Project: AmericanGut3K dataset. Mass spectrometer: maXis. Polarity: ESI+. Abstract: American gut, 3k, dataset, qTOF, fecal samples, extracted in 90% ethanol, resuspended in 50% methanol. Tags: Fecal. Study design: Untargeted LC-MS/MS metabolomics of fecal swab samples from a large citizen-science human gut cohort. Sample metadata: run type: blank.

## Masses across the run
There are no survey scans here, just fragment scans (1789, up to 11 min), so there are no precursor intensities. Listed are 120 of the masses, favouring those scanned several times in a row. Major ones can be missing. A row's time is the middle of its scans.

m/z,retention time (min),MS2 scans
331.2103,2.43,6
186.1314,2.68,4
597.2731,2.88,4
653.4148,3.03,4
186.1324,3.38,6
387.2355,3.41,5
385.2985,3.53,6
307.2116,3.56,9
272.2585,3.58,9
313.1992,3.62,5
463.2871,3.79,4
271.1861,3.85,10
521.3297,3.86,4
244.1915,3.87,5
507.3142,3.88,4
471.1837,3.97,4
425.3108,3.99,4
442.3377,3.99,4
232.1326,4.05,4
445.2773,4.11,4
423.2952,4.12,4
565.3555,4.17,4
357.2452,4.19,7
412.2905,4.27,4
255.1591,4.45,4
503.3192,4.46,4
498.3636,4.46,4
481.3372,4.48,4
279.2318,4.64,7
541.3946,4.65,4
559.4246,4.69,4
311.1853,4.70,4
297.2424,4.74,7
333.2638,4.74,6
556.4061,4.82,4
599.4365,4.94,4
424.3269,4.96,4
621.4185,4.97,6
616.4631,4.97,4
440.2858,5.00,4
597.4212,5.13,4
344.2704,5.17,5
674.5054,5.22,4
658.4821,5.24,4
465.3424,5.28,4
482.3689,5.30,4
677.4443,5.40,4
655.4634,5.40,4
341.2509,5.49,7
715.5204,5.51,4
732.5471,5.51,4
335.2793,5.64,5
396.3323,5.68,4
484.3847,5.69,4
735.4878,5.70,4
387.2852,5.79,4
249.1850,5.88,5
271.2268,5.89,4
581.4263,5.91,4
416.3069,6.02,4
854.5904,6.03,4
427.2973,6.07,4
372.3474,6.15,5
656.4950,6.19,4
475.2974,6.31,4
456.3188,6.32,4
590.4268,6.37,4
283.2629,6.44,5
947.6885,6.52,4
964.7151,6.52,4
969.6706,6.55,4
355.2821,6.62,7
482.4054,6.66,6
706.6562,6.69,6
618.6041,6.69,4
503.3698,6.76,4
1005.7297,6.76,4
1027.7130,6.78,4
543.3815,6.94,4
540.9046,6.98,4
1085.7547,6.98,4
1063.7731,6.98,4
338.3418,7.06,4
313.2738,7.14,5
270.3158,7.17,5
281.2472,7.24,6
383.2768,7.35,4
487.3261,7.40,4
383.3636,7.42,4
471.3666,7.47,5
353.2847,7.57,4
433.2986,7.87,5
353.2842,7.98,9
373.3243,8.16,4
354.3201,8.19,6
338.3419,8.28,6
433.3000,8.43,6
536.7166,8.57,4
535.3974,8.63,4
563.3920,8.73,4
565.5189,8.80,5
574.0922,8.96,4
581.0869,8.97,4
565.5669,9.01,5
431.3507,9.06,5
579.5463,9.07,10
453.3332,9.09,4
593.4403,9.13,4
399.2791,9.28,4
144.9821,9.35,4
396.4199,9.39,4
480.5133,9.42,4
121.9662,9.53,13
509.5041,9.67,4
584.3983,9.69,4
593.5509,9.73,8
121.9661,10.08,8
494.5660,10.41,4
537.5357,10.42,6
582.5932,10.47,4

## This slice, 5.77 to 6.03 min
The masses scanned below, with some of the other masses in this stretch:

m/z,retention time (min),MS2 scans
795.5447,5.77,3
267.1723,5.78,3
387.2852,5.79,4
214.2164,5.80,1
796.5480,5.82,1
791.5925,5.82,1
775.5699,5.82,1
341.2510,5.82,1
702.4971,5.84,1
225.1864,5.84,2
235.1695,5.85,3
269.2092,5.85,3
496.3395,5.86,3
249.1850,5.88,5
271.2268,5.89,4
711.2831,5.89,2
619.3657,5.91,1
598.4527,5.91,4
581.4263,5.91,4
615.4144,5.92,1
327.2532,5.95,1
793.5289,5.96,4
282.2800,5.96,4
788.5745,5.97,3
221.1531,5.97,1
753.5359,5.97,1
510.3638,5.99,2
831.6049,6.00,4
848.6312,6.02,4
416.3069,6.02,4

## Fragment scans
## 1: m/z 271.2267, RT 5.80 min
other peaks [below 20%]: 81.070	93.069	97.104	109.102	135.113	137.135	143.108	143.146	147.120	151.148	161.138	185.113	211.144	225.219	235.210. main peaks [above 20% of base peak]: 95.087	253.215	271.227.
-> Assigned product ions: 253.215 C16H29O2+, 151.148 C11H19+, 109.102 C8H13+, 93.069 C7H9+, 81.070 C6H9+. Ion formula C16H31O3+; adduct and structure open.

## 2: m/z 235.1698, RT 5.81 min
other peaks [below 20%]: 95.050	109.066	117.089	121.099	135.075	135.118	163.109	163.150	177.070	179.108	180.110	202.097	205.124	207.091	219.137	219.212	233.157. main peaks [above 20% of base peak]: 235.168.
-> Ion formula C15H23O2+; adduct and structure open. A better scan would help confirm this.

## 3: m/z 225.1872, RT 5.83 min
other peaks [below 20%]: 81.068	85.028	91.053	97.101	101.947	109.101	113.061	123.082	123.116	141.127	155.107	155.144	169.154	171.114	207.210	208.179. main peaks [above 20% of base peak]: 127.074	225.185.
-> Low-mass fragments fit 155.144 C10H19O+, 155.107 C9H15O2+.

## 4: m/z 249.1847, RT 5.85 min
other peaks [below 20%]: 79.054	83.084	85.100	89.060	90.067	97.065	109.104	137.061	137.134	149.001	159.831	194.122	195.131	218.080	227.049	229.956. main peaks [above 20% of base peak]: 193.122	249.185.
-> Peaks explained: 193.122 C12H17O2+, 97.065 C6H9O+. Ion formula probably C16H25O2+. Confidence 0.84.
Possible structures for C16H24O2 [M+H]+ (probability): 3',5'-Bis(tert-butyl)-4'-hydroxyacetophenone, CC(=O)c1cc(C(C)(C)C)c(O)c(C(C)(C)C)c1 11%; none of these 89%

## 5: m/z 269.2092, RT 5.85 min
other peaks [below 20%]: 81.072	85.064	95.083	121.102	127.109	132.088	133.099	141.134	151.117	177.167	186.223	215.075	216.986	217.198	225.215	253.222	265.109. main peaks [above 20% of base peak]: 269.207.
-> Unknown.

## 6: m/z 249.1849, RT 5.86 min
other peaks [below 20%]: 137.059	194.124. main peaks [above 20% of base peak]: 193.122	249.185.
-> Ion formula C16H25O2+; adduct and structure open. A better scan would help confirm this. Confidence 0.91.

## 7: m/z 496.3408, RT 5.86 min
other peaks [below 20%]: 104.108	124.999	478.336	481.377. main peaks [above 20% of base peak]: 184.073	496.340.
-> Fragment formulas: 184.073 C5H15NO4P+, 124.999 C2H6O4P+. LPC 16:0, C24H50NO7P, [M+H]+; lysophosphatidylcholine by its class-specific fragments.

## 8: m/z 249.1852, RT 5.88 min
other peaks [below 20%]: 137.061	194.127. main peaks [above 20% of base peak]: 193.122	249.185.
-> [M+H]+ of C16H24O2, probably 3',5'-Bis(tert-butyl)-4'-hydroxyacetophenone, CC(=O)c1cc(C(C)(C)C)c(O)c(C(C)(C)C)c1. Confidence 0.86.
Possible structures for C16H24O2 [M+H]+ (probability): 3',5'-Bis(tert-butyl)-4'-hydroxyacetophenone, CC(=O)c1cc(C(C)(C)C)c(O)c(C(C)(C)C)c1 86%; 1-(3,5-dibutyl-4-hydroxyphenyl)ethanone, CCCCc1cc(C(C)=O)cc(CCCC)c1O 4%; none of these 10%

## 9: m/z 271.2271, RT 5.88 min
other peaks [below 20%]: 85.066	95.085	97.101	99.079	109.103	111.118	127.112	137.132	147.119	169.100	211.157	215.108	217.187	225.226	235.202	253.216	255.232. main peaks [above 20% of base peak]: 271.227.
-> Fragments: 253.216 C16H29O2+, 137.132 C10H17+, 97.101 C7H13+, 95.085 C7H11+. Ion formula probably C16H31O3+.

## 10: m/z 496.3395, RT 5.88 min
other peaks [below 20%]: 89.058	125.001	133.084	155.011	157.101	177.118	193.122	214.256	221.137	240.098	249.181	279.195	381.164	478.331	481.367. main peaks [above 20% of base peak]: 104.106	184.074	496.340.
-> Fragments: 184.074 C5H15NO4P+, 104.106 C5H14NO+. Fragments are those of a lysophosphatidylcholine. Mass fits LPC 16:0, C24H50NO7P, as [M+H]+. Branching and the place of the chain on the backbone are not determined.

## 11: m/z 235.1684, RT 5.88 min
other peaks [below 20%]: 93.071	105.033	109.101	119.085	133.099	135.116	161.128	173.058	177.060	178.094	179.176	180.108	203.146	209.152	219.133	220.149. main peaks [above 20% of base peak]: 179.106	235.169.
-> Peaks explained: 179.106 C11H15O2+, 119.085 C9H11+, 105.033 C7H5O+. Ion formula probably C15H23O2+. Confidence 0.65.

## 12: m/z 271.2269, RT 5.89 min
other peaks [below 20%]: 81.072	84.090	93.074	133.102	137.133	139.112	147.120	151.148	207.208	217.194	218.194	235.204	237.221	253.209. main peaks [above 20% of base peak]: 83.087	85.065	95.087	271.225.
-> Assigned product ions: 217.194 C16H25+, 85.065 C5H9O+. Ion formula C16H31O3+; adduct and structure open.

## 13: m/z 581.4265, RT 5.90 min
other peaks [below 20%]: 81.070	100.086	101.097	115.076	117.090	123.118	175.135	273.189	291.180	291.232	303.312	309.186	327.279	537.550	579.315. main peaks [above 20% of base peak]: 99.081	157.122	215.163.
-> Assigned ions: 215.163 C12H23O3+, 157.122 C9H17O2+, 99.081 C6H11O+. Ion formula probably C30H61O10+. Confidence 0.84.
Possible structures (probability): PPG (10), CC(O)COC(C)COC(C)COC(C)COC(C)COC(C)COC(C)COC(C)COC(C)COC(C)CO as [M+H-H2O]+ 10%; CCC(C)(C)C(=O)OC(C)COC(C)COC(C)COC(C)COC(C)COC(C)COC(C)COC(C)CO as [M+H]+ 3%; none of these 87%

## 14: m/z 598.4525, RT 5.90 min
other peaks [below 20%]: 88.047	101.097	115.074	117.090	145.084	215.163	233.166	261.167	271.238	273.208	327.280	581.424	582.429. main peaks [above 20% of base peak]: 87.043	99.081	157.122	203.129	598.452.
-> Assigned ions: 581.424 C30H61O10+, 215.163 C12H23O3+, 157.122 C9H17O2+, 117.090 C6H13O2+, 99.081 C6H11O+, 87.043 C4H7O2+. Ion formula probably C30H64NO10+. Confidence 0.51.

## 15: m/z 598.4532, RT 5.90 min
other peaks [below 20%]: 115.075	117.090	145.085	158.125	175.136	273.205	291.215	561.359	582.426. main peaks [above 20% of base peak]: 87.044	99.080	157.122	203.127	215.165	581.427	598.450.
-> Peaks explained: 581.427 C30H61O10+, 157.122 C9H17O2+, 87.044 C4H7O2+. Ion formula probably C30H64NO10+. Confidence 0.51.

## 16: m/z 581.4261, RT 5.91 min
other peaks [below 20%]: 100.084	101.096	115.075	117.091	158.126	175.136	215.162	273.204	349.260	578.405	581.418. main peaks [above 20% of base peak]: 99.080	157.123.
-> Assigned ions: 349.260 C18H37O6+, 273.204 C15H29O4+, 157.123 C9H17O2+, 115.075 C6H11O2+, 101.096 C6H13O+, 99.080 C6H11O+. C30H61O10+; most likely C30H60O10 as [M+H]+. No structure assigned. Confidence 0.83. Likely class: Organooxygen compounds.
Possible structures (probability): C=CCOCC(C)OCC(C)OCC(C)OCC(C)OCC(C)OCC(C)OCC(C)OCC(C)OCC(C)O as [M+H]+ (in silico) 13%; C=CCOC(C)COC(C)COC(C)COC(C)COC(C)COC(C)COC(C)COC(C)COC(C)CO as [M+H]+ (in silico) 4%; PPG (10), CC(O)COC(C)COC(C)COC(C)COC(C)COC(C)COC(C)COC(C)COC(C)COC(C)CO as [M+H-H2O]+ 3%; none of these 80%

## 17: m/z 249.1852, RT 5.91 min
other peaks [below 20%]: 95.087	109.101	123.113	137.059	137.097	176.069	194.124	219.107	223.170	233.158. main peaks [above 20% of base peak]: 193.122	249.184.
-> Ion formula probably C16H25O2+. A better scan would help confirm this. Confidence 0.84.

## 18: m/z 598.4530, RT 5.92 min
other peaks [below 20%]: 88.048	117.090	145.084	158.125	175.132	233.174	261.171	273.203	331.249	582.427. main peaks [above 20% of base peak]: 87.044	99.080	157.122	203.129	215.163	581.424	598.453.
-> Comes out with scan 16, and the two masses fit one molecule, C30H60O10, as [M+H]+ there and [M+NH4]+ here. So this ion is probably C30H64NO10+.

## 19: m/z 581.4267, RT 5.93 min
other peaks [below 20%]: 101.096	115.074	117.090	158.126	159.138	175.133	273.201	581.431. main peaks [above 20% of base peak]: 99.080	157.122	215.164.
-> Assigned product ions: 157.122 C9H17O2+, 99.080 C6H11O+. Ion formula C30H61O10+; adduct and structure open. Confidence 1.00. Likely class: Organooxygen compounds.

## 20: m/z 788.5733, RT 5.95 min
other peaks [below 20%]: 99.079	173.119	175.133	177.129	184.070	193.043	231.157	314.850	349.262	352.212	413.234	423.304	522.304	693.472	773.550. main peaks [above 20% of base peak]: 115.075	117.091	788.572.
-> Not annotated.

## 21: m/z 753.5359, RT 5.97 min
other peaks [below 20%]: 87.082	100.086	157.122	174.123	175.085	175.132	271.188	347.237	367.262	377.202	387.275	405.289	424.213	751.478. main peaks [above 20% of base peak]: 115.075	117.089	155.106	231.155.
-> Low-mass fragments fit 174.123 C7H16N3O2+, 157.122 C9H17O2+, 100.086 C4H10N3+.

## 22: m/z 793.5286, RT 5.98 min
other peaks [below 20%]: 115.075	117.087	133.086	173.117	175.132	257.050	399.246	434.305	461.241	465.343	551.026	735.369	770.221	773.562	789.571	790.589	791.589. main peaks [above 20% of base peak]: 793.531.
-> Low-mass fragments fit 173.117 C9H17O3+, 133.086 C6H13O3+.

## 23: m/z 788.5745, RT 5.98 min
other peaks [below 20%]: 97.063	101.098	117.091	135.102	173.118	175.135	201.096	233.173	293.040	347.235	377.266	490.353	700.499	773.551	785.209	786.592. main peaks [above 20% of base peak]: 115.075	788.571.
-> Low-mass fragments fit 135.102 C6H15O3+.

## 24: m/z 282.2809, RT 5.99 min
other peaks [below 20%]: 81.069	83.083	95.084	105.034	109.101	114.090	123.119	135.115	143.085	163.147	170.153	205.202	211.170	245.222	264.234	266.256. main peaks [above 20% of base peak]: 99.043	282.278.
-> Ion formula probably C18H36NO+. A better scan would help confirm this.

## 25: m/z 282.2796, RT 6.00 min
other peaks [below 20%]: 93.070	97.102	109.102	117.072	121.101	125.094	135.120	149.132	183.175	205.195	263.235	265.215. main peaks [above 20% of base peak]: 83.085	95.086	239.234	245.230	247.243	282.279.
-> Ion formula probably C18H36NO+.

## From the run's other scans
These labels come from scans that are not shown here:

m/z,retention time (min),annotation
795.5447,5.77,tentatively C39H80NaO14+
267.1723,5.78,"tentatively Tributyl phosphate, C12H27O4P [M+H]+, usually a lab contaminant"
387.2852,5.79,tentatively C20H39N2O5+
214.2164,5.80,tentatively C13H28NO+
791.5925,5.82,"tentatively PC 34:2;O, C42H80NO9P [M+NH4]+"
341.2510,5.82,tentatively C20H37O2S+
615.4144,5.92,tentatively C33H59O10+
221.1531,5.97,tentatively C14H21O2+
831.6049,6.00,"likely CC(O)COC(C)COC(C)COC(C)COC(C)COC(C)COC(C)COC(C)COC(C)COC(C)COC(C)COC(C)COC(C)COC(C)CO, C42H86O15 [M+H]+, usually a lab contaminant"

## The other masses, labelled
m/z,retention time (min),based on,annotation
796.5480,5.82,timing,probably [M+Na]+ of the molecule that gives 791.5925 (tentatively PC 34:2;O)
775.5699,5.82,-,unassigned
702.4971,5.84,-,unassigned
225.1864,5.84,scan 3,unassigned
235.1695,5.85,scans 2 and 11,probably C15H23O2+
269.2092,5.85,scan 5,unassigned
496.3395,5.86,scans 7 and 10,"LPC 16:0, C24H50NO7P [M+H]+"
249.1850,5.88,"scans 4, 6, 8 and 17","likely 3',5'-Bis(tert-butyl)-4'-hydroxyacetophenone, C16H24O2 [M+H]+, usually a lab contaminant"
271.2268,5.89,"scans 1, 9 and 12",probably C16H31O3+
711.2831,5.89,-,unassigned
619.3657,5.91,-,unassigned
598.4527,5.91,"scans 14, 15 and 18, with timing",probably [M+NH4]+ of the molecule that gives 581.4263 (C30H60O10)
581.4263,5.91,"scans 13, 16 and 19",probably C30H60O10 [M+H]+
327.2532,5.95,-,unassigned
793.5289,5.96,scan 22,unassigned
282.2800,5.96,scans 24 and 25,tentatively C18H36NO+
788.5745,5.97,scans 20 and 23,unassigned
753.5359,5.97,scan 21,unassigned
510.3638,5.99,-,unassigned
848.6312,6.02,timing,"probably [M+NH4]+ of the molecule that gives 831.6049 (C42H86O15), usually a lab contaminant"
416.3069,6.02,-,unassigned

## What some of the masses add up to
- At 5.82 min, 2 masses probably come from one molecule, tentatively PC 34:2;O (C42H80NO9P): 791.5925 [M+NH4]+ and 796.5480 [M+Na]+.
- At 5.91 min, 2 masses probably come from one molecule, C30H60O10: 581.4263 [M+H]+ and 598.4527 [M+NH4]+.
- At 6.00 min, 2 masses probably come from one molecule, likely CC(O)COC(C)COC(C)COC(C)COC(C)COC(C)COC(C)COC(C)COC(C)COC(C)COC(C)COC(C)COC(C)COC(C)CO (C42H86O15), usually a lab contaminant: 831.6049 [M+H]+ and 848.6312 [M+NH4]+.